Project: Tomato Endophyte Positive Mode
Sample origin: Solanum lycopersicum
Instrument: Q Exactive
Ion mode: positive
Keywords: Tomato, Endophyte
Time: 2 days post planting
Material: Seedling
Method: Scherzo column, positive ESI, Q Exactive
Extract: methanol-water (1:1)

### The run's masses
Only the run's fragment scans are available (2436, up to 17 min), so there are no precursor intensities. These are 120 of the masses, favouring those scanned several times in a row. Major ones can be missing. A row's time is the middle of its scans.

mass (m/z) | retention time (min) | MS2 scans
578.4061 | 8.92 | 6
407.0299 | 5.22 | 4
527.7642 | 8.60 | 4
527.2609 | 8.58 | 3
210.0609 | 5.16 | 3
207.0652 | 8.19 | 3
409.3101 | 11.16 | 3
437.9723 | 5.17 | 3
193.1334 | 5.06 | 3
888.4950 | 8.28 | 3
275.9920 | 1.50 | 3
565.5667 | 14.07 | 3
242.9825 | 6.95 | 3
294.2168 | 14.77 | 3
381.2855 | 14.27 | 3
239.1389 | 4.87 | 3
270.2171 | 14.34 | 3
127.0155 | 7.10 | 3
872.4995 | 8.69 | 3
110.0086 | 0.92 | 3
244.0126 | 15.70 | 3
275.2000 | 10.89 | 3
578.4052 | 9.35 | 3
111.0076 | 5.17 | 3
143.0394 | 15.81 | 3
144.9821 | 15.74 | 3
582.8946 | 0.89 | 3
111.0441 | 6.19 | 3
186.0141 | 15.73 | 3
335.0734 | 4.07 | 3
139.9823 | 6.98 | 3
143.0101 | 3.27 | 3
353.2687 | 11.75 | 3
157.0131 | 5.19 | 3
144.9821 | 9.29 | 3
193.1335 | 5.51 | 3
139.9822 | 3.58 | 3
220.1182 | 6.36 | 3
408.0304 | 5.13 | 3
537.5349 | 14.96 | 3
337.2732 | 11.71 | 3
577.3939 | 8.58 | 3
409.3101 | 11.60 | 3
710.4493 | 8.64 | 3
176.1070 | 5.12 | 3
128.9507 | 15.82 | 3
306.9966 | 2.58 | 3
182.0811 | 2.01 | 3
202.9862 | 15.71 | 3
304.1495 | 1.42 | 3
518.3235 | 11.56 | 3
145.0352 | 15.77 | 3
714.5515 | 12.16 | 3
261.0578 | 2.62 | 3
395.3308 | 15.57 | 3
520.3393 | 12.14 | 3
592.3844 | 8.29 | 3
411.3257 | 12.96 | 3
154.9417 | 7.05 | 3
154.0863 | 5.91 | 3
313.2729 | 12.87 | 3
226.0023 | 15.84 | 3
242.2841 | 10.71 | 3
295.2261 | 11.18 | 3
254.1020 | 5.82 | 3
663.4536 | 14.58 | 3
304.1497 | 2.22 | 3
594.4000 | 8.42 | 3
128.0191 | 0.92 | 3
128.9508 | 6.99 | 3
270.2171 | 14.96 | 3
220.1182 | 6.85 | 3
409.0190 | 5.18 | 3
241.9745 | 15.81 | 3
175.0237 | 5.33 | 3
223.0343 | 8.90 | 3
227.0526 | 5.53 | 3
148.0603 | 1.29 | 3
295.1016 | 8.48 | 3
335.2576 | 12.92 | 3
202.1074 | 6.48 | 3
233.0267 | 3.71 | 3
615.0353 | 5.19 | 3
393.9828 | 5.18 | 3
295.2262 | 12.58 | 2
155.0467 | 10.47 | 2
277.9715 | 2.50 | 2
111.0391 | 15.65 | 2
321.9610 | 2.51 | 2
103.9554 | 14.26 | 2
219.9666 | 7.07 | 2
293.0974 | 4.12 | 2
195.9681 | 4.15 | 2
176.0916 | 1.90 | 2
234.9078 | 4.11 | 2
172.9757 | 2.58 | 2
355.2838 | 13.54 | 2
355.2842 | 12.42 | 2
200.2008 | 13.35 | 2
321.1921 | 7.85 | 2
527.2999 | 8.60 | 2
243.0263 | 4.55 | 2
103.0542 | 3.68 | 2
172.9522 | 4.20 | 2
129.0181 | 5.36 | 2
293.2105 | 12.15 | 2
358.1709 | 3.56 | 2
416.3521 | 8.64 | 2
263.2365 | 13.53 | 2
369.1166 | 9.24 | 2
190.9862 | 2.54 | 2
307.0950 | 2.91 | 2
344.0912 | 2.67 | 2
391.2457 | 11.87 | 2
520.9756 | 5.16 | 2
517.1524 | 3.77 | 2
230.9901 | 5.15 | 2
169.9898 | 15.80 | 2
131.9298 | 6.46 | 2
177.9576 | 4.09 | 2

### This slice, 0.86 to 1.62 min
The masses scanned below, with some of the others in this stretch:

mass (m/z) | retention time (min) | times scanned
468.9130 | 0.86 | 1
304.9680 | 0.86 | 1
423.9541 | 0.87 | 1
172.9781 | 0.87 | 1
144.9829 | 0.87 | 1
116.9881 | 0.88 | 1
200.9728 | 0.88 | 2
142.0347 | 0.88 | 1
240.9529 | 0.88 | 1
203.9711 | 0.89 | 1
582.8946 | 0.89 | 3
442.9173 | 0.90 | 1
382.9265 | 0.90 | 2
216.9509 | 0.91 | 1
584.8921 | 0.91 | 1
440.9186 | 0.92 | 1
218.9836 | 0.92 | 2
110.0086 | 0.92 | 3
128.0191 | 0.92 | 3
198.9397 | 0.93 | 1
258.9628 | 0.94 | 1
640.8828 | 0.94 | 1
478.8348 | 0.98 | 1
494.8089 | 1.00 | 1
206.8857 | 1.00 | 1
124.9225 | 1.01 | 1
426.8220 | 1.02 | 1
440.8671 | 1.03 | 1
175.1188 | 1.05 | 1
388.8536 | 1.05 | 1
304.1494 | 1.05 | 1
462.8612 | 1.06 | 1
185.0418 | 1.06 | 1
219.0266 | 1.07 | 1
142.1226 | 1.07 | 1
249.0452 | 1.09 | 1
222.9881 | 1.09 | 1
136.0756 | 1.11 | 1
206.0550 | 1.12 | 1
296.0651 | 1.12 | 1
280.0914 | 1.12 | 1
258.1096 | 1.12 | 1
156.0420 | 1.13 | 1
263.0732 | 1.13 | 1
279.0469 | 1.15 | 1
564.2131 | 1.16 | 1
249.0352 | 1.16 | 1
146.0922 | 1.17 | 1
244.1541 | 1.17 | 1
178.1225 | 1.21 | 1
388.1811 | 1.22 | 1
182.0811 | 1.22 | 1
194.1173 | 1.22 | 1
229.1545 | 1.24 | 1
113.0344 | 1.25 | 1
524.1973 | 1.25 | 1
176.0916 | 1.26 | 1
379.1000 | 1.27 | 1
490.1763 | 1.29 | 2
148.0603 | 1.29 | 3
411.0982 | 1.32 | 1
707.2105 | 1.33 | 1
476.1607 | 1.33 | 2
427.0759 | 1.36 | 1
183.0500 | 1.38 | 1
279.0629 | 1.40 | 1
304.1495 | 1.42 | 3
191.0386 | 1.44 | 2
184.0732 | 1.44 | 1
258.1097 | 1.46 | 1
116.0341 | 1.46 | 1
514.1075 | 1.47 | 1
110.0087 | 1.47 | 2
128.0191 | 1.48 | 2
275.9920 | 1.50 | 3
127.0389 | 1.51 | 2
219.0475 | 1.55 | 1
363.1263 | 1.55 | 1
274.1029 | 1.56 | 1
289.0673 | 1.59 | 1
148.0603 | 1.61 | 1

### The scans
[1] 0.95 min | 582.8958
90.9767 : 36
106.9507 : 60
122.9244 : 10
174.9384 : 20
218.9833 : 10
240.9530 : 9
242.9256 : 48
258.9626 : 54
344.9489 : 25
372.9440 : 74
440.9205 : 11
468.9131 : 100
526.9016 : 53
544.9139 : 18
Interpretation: Likely inorganic or metal-containing ion. Confidence 0.80.

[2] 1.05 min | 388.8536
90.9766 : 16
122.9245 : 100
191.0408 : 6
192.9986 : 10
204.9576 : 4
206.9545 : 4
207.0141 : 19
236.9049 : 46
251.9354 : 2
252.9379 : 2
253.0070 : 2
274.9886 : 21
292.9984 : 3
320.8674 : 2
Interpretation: Likely inorganic or metal-containing ion. Confidence 0.80.

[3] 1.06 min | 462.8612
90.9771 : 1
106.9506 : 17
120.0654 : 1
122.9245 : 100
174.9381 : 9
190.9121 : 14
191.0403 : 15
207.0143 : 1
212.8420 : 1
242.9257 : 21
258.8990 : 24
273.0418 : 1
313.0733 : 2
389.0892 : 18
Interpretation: Likely inorganic or metal-containing ion. Confidence 0.80.

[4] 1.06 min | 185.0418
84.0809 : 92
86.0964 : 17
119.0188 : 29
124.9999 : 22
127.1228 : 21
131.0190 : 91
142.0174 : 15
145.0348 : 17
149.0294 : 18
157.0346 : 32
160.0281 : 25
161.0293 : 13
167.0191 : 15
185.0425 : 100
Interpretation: Unassigned.

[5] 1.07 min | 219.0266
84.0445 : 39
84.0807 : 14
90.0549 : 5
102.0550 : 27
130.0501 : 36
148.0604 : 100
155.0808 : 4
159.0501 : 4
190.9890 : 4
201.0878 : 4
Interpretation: Low-mass fragments fit 130.0501 C5H8NO3+, 102.0550 C4H8NO2+, 84.0445 C4H6NO+. Commonly read as 84.0445 (glutamate or glutamine fragment), though other structures fit.

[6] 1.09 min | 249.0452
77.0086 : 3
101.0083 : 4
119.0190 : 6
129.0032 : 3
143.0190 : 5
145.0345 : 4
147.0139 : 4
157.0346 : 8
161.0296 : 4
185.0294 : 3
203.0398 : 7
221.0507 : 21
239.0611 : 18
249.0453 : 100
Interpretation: Losses from the precursor: CO to 221.0507, CH2O2 to 203.0398, CH2O2 + H2O to 185.0294.

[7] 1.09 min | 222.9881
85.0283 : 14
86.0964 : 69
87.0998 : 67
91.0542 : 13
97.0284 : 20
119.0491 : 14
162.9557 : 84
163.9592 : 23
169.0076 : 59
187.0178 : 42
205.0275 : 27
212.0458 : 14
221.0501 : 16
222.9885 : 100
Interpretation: Unknown.

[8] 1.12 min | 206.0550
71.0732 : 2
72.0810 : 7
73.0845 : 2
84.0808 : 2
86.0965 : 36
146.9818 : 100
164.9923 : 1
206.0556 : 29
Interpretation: [M+Na]+ of C5H14NO4P, probably Phosphocholine, C[N+](C)(C)CCOP(=O)([O-])O. Confidence 0.89.
Fragment ions:
206.0556 C5H14NNaO4P+ (precursor)
146.9818 C2H5NaO4P+ loss of C3H9N
86.0965 C5H12N+
72.0810 C4H10N+
Possible structures for C5H14NO4P [M+Na]+ (probability):
Phosphocholine, C[N+](C)(C)CCOP(=O)([O-])O (89%)
something else (11%)

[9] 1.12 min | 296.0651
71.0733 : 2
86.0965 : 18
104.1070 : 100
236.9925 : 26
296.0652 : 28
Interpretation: [M+K]+ of C8H20NO6P, probably Glycero-3-phosphocholine, C[N+](C)(C)CCOP(=O)([O-])OCC(O)CO. Confidence 0.87.
Fragment ions:
296.0652 C8H20KNO6P+ (precursor)
236.9925 C5H11KO6P+ from *CCOP(=O)([O-])OCC(O)CO
104.1070 C5H14NO+ choline
86.0965 C5H12N+
Possible structures for C8H20NO6P [M+K]+ (probability):
Glycero-3-phosphocholine, C[N+](C)(C)CCOP(=O)([O-])OCC(O)CO (87%)
something else (13%)

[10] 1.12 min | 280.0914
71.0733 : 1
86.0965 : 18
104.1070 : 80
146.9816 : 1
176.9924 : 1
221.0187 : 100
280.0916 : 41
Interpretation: Comes out with scan 9, and together they fit one molecule, C8H20NO6P, as [M+K]+ there and [M+Na]+ here. Putatively Glycero-3-phosphocholine (C8H20NO6P, [M+Na]+): C[N+](C)(C)CCOP(=O)([O-])OCC(O)CO.
Fragment ions:
280.0916 C8H20NNaO6P+ (precursor)
221.0187 C5H11NaO6P+ from *CCOP(=O)([O-])OCC(O)CO
176.9924 C3H7NaO5P+
146.9816 C2H5NaO4P+
104.1070 C5H14NO+ choline
86.0965 C5H12N+

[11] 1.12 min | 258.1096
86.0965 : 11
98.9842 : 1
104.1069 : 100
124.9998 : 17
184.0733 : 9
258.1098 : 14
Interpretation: Appears at about the same time as scan 9, and together they fit one molecule, C8H20NO6P, as [M+K]+ there and [M+H]+ here. Without that clue: Ranked ion formulas (unconfirmed): C8H21NO6P+ 0.63; C10H21KNO4+ 0.10; C13H17NNaO3+ 0.08. Assuming C8H21NO6P+: fragments: 184.0733 C5H15NO4P+, 124.9998 C2H6O4P+, 104.1069 C5H14NO+, 86.0965 C5H12N+. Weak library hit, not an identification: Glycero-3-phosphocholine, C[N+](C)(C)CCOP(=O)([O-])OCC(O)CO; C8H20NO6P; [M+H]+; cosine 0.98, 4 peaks.

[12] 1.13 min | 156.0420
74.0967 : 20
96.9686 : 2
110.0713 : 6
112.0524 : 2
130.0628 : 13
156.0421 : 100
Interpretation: Tentative composition C5H11KNO2+. Another ion of the same compound would help confirm this.

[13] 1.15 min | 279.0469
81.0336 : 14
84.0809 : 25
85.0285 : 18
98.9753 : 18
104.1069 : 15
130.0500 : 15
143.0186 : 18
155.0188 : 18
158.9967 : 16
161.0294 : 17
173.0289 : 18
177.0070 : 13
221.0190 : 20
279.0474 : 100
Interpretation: Low-mass fragments fit 85.0285 C4H5O2+.

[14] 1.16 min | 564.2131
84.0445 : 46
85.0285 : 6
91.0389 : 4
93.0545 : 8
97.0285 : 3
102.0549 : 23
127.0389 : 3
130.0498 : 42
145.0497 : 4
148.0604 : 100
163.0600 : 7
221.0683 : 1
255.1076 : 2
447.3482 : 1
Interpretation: Low-mass fragments fit 130.0498 C5H8NO3+, 102.0549 C4H8NO2+, 93.0545 C3H9O3+, 85.0285 C4H5O2+, 84.0445 C4H6NO+. Commonly read as 84.0445 (glutamate or glutamine fragment), though other structures fit.

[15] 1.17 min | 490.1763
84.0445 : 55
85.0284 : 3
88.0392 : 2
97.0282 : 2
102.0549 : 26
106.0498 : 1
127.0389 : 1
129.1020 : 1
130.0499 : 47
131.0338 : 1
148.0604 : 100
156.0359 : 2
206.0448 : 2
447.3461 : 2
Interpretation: Likely magnesium adduct ion: MgC17H30N4O11+. Confidence 0.56.

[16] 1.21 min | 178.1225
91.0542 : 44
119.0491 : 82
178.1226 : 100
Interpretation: The ion is C11H16NO+. Confidence 1.00.
Fragment ions:
178.1226 C11H16NO+ (precursor)
119.0491 C8H7O+ loss of C3H9N
91.0542 C7H7+ loss of C4H9NO
Possible structures for C11H16NO [M]+ (probability):
trimethyl(phenacyl)azanium, C[N+](C)(C)CC(=O)c1ccccc1 (28%)
(2-formylphenyl)methyl-trimethylazanium, C[N+](C)(C)Cc1ccccc1C=O (18%)
[(E)-2-(4-hydroxyphenyl)ethenyl]-trimethylazanium, C[N+](C)(C)C=Cc1ccc(O)cc1 (13%)
trimethyl-(4-methylbenzoyl)azanium, Cc1ccc(C(=O)[N+](C)(C)C)cc1 (5%)
something else (36%)

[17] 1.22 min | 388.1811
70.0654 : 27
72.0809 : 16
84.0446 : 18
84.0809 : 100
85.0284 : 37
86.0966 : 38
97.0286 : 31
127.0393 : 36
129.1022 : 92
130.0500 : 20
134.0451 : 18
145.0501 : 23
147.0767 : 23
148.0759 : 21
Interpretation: The ion is C14H30NO11+. A better scan would help confirm this. Confidence 0.93.
Fragment ions:
145.0501 C6H9O4+
127.0393 C6H7O3+
97.0286 C5H5O2+
85.0284 C4H5O2+

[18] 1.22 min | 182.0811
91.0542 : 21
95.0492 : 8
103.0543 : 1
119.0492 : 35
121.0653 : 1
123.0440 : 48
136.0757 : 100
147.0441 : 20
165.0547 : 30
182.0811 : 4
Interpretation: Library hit: Tyrosine; C9H11NO3; [M+H]+; NC(Cc1ccc(O)cc1)C(=O)O.
Fragment ions:
182.0811 C9H12NO3+ (precursor)
165.0547 C9H9O3+ loss of NH3
147.0441 C9H7O2+ loss of H2O + NH3
136.0757 C8H10NO+ loss of CH2O2
123.0440 C7H7O2+ loss of C2H5NO
119.0492 C8H7O+ loss of CH5NO2
95.0492 C6H7O+ loss of C3H5NO2
91.0542 C7H7+ loss of C2H5NO3

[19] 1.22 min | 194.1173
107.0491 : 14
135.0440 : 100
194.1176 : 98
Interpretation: The ion is C11H16NO2+. Confidence 0.99.
Fragment ions:
194.1176 C11H16NO2+ (precursor)
135.0440 C8H7O2+ loss of C3H9N
107.0491 C7H7O+ loss of C4H9NO

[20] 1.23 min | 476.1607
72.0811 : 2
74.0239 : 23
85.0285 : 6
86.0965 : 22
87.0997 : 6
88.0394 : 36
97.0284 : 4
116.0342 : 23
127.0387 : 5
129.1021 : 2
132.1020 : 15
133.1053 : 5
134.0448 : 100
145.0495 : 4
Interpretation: Low-mass fragments fit 116.0342 C4H6NO3+, 88.0394 C3H6NO2+, 86.0965 C5H12N+, 85.0285 C4H5O2+, 74.0239 C2H4NO2+. Commonly read as 86.0965 (leucine or isoleucine immonium), though other structures fit.

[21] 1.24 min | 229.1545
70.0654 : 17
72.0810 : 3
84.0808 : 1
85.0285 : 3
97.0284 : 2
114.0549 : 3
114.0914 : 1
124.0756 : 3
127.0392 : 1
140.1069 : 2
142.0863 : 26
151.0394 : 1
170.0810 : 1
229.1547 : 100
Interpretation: [M]+ of C11H21N2O3, probably Tmap, CC(C(=O)N1CCCC1C(=O)[O-])[N+](C)(C)C. Confidence 0.70.
Fragment ions:
229.1547 C11H21N2O3+ (precursor)
170.0810 C8H12NO3+ loss of C3H9N
142.0863 C7H12NO2+ loss of C4H9NO
140.1069 C8H14NO+ loss of C3H7NO2
124.0756 C7H10NO+
114.0914 C6H12NO+
114.0549 C5H8NO2+
97.0284 C5H5O2+
85.0285 C4H5O2+
84.0808 C5H10N+
72.0810 C4H10N+
70.0654 C4H8N+ pyrrolinium (proline/pyrrolidine immonium)
Possible structures for C11H20N2O3 [M]+ (probability):
Tmap, CC(C(=O)N1CCCC1C(=O)[O-])[N+](C)(C)C (70%)
something else (30%)

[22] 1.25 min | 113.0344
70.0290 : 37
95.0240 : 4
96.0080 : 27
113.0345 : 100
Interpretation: [M+H]+ of C4H4N2O2, probably Uracil, O=c1cc[nH]c(=O)[nH]1. Confidence 0.80.
Fragment ions:
113.0345 C4H5N2O2+ (precursor)
96.0080 C4H2NO2+ loss of NH3
95.0240 C4H3N2O+ loss of H2O
70.0290 C3H4NO+ loss of HNCO
Possible structures for C4H4N2O2 [M+H]+ (probability):
Uracil, O=c1cc[nH]c(=O)[nH]1 (80%)
something else (20%)

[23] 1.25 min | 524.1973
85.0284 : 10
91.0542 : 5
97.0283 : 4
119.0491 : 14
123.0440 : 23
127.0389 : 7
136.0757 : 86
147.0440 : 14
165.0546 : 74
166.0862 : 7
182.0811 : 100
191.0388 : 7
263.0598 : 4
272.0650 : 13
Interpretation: Low-mass fragments fit 91.0542 C7H7+, 85.0284 C4H5O2+.

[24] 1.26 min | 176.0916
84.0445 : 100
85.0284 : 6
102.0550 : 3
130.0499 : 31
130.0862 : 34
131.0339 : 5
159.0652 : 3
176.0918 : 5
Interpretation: [M+H]+ of C7H13NO4, probably Poly(gamma-ethyl L-glutamate), CCOC(=O)CCC(N)C(=O)O. Confidence 0.77.
Fragment ions:
176.0918 C7H14NO4+ (precursor)
131.0339 C5H7O4+ loss of C2H7N
130.0862 C6H12NO2+ loss of CH2O2
130.0499 C5H8NO3+ loss of C2H6O
85.0284 C4H5O2+ loss of C3H9NO2
84.0445 C4H6NO+ loss of C3H8O3
Possible structures for C7H13NO4 [M+H]+ (probability):
Poly(gamma-ethyl L-glutamate), CCOC(=O)CCC(N)C(=O)O (77%)
something else (23%)

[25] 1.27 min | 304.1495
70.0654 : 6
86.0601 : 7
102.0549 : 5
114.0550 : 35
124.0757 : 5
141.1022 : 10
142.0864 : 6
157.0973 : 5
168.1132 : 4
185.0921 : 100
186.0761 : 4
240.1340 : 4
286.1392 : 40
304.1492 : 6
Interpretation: [M+H]+ of C12H21N3O6, probably Nicotianamine, NC(CCNC(CCN1CCC1C(=O)O)C(=O)O)C(=O)O. Confidence 0.75.
Fragment ions:
304.1492 C12H22N3O6+ (precursor)
286.1392 C12H20N3O5+ loss of H2O
240.1340 C11H18N3O3+ loss of CH2O2 + H2O
185.0921 C8H13N2O3+
157.0973 C7H13N2O2+
142.0864 C7H12NO2+
141.1022 C7H13N2O+
124.0757 C7H10NO+
114.0550 C5H8NO2+ from *CN1CCC1C(=O)O
102.0549 C4H8NO2+
86.0601 C4H8NO+
70.0654 C4H8N+
Possible structures for C12H21N3O6 [M+H]+ (probability):
Nicotianamine, NC(CCNC(CCN1CCC1C(=O)O)C(=O)O)C(=O)O (75%)
something else (25%)

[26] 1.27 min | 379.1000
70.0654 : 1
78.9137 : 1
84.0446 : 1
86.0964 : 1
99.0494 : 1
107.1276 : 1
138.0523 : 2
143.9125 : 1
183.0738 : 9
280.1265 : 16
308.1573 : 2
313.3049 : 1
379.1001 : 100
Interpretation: Tentative composition C13H24KO10+. Another ion of the same compound would help confirm this.

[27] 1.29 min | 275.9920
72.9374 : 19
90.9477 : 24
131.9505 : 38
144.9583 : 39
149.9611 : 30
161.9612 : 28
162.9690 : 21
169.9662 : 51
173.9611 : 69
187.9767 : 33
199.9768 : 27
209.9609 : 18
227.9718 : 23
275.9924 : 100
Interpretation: Likely inorganic or metal-containing ion. Confidence 0.80.

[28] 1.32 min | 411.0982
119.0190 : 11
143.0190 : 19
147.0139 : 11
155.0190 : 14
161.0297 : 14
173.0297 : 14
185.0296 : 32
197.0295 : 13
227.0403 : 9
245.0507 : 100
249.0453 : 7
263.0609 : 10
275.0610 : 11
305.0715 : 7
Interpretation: Ranked ion formulas (unconfirmed): C12H19N4O12+ 0.21.

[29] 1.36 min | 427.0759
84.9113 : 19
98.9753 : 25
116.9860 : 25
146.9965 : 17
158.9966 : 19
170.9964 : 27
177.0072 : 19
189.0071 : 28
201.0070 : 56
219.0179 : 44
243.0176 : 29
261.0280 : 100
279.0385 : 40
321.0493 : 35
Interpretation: Likely metal adduct ion. Confidence 0.58.

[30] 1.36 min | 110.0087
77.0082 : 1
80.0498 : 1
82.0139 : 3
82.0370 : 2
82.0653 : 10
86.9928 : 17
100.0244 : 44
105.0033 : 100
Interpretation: Likely magnesium adduct ion: MgC3H4NO2+. Confidence 0.96.

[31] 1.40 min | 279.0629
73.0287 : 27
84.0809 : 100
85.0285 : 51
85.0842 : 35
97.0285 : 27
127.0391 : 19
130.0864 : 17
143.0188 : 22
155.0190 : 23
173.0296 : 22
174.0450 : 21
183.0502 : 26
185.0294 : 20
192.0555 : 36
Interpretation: Low-mass fragments fit 130.0864 C6H12NO2+, 127.0391 C6H7O3+, 85.0285 C4H5O2+, 84.0809 C5H10N+, 73.0287 C3H5O2+. Commonly read as 84.0809 (lysine or pipecolate immonium), though other structures fit.

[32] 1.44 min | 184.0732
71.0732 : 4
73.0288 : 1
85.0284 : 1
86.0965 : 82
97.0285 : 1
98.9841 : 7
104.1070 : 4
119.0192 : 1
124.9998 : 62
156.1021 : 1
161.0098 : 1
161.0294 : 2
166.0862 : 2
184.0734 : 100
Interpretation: Putatively Phosphocholine (C5H15NO4P, [M]+): C[N+](C)(C)CCOP(=O)(O)O.
Fragment ions:
184.0734 C5H15NO4P+ (precursor)
124.9998 C2H6O4P+ loss of C3H9N
104.1070 C5H14NO+ choline
98.9841 H4O4P+ loss of C5H11N
86.0965 C5H12N+ loss of H3PO4

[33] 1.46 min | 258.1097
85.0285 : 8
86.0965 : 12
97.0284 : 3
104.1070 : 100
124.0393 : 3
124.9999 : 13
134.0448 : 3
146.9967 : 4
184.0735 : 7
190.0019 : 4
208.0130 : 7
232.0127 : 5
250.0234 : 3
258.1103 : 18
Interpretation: The ion is C8H21NO6P+. Confidence 0.99.
Fragment ions:
258.1103 C8H21NO6P+ (precursor)
184.0735 C5H15NO4P+ loss of C3H6O2
124.9999 C2H6O4P+
104.1070 C5H14NO+
86.0965 C5H12N+
85.0285 C4H5O2+

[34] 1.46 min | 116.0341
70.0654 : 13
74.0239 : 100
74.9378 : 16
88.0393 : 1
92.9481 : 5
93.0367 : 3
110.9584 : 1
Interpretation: The ion is C4H6NO3+. Confidence 1.00.
Fragment ions:
74.0239 C2H4NO2+ loss of C2H2O
Possible structures for C4H5NO3 [M+H]+ (probability):
3-aminooxolane-2,5-dione, NC1CC(=O)OC1=O (22%)
4-oxoazetidine-2-carboxylic acid, O=C1CC(C(=O)O)N1 (5%)
something else (73%)

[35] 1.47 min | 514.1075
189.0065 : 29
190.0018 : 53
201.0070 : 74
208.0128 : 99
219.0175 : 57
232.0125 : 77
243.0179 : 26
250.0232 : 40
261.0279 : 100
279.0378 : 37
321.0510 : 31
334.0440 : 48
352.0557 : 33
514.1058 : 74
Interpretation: Losses from the precursor: C6H10O5 to 352.0557, C6H12O6 to 334.0440, C12H20O10 to 190.0018. Ranked ion formulas (unconfirmed): C14H30NO15P2+ 0.16.

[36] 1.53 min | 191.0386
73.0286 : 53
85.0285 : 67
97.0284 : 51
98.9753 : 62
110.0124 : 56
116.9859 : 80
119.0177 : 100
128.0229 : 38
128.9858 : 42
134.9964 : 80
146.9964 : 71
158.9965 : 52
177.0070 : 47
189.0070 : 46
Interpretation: Low-mass fragments fit 85.0285 C4H5O2+, 73.0286 C3H5O2+.

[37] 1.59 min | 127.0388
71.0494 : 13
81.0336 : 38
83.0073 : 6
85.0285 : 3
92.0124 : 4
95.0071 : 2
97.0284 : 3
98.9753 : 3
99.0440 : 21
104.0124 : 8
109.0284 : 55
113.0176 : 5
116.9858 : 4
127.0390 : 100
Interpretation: The ion is C6H7O3+. Confidence 1.00.
Fragment ions:
127.0390 C6H7O3+ (precursor)
109.0284 C6H5O2+ loss of H2O
99.0440 C5H7O2+ loss of CO
97.0284 C5H5O2+ loss of CH2O
85.0285 C4H5O2+ loss of C2H2O
81.0336 C5H5O+ loss of CH2O2
71.0494 C4H7O+ loss of C2O2

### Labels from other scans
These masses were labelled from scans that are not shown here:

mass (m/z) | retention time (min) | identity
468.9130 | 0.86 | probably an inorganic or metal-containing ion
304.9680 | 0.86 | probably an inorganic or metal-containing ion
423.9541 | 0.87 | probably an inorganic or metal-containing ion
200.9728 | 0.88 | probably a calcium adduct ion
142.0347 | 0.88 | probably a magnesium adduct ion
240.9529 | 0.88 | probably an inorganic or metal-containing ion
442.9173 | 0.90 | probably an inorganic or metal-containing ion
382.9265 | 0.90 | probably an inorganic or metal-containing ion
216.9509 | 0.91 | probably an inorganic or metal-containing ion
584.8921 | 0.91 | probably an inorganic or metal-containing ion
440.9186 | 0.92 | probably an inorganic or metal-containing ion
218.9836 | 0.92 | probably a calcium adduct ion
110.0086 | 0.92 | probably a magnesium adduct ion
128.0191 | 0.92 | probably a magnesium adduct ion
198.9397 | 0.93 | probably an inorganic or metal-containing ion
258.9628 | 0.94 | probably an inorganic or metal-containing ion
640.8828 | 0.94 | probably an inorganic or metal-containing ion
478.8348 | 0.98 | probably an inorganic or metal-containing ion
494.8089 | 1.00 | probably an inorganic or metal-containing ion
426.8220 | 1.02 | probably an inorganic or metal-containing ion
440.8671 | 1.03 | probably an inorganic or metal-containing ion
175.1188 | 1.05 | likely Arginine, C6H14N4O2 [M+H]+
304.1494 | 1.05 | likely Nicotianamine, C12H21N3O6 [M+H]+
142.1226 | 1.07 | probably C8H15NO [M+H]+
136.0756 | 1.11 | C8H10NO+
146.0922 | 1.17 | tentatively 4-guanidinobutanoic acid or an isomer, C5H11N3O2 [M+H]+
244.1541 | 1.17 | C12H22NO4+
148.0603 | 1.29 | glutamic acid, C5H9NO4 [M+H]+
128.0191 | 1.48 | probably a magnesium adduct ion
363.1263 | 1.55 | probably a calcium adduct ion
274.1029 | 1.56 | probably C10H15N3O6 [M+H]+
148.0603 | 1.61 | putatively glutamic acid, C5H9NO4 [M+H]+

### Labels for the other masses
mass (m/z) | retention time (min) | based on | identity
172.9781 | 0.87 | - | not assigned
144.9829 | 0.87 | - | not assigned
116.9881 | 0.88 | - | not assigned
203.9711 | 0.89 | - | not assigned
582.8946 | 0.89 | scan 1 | probably an inorganic or metal-containing ion
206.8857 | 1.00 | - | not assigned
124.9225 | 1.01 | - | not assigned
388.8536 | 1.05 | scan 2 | probably an inorganic or metal-containing ion
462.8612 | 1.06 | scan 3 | probably an inorganic or metal-containing ion
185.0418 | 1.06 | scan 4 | not assigned
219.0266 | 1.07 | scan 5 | not assigned
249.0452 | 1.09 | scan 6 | not assigned
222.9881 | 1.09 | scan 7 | not assigned
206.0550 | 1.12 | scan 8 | likely Phosphocholine, C5H14NO4P [M+Na]+
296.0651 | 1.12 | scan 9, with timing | probably [M+K]+ of the molecule that gives 280.0914 (putatively Glycero-3-phosphocholine)
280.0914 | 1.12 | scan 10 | putatively Glycero-3-phosphocholine, C8H20NO6P [M+Na]+
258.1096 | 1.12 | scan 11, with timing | probably [M+H]+ of the molecule that gives 280.0914 (putatively Glycero-3-phosphocholine)
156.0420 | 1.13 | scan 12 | tentatively C5H11KNO2+
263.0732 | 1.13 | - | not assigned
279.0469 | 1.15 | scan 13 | not assigned
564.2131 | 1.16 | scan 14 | not assigned
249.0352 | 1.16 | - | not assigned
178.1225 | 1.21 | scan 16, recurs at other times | C11H16NO+ (perhaps background, or a peak's tail)
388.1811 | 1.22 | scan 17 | probably C14H30NO11+
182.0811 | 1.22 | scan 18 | putatively Tyrosine, C9H11NO3 [M+H]+
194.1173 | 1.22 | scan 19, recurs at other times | C11H16NO2+ (perhaps background, or a peak's tail)
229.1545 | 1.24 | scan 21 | likely Tmap, C11H21N2O3 [M]+
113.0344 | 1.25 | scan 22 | likely Uracil, C4H4N2O2 [M+H]+
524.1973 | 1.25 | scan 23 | not assigned
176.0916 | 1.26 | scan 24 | likely Poly(gamma-ethyl L-glutamate), C7H13NO4 [M+H]+
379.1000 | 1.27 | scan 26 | tentatively C13H24KO10+
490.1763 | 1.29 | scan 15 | probably a magnesium adduct ion
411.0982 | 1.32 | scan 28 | not assigned
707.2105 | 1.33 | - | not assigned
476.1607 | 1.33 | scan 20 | not assigned
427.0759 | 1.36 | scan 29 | probably a metal adduct ion
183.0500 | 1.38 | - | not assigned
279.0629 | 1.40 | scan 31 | not assigned
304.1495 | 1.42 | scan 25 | likely Nicotianamine, C12H21N3O6 [M+H]+
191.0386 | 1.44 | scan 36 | not assigned
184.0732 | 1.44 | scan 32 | putatively Phosphocholine, C5H15NO4P [M]+
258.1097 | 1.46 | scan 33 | C8H21NO6P+
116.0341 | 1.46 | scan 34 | C4H6NO3+
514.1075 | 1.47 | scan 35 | not assigned
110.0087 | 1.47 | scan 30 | probably a magnesium adduct ion
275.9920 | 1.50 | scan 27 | probably an inorganic or metal-containing ion
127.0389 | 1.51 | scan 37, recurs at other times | C6H7O3+ (perhaps background, or a peak's tail)
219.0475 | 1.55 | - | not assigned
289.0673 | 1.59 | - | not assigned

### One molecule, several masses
- At 1.12 min, 3 masses probably come from one molecule, putatively Glycero-3-phosphocholine (C8H20NO6P): 280.0914 [M+Na]+, 258.1096 [M+H]+ and 296.0651 [M+K]+.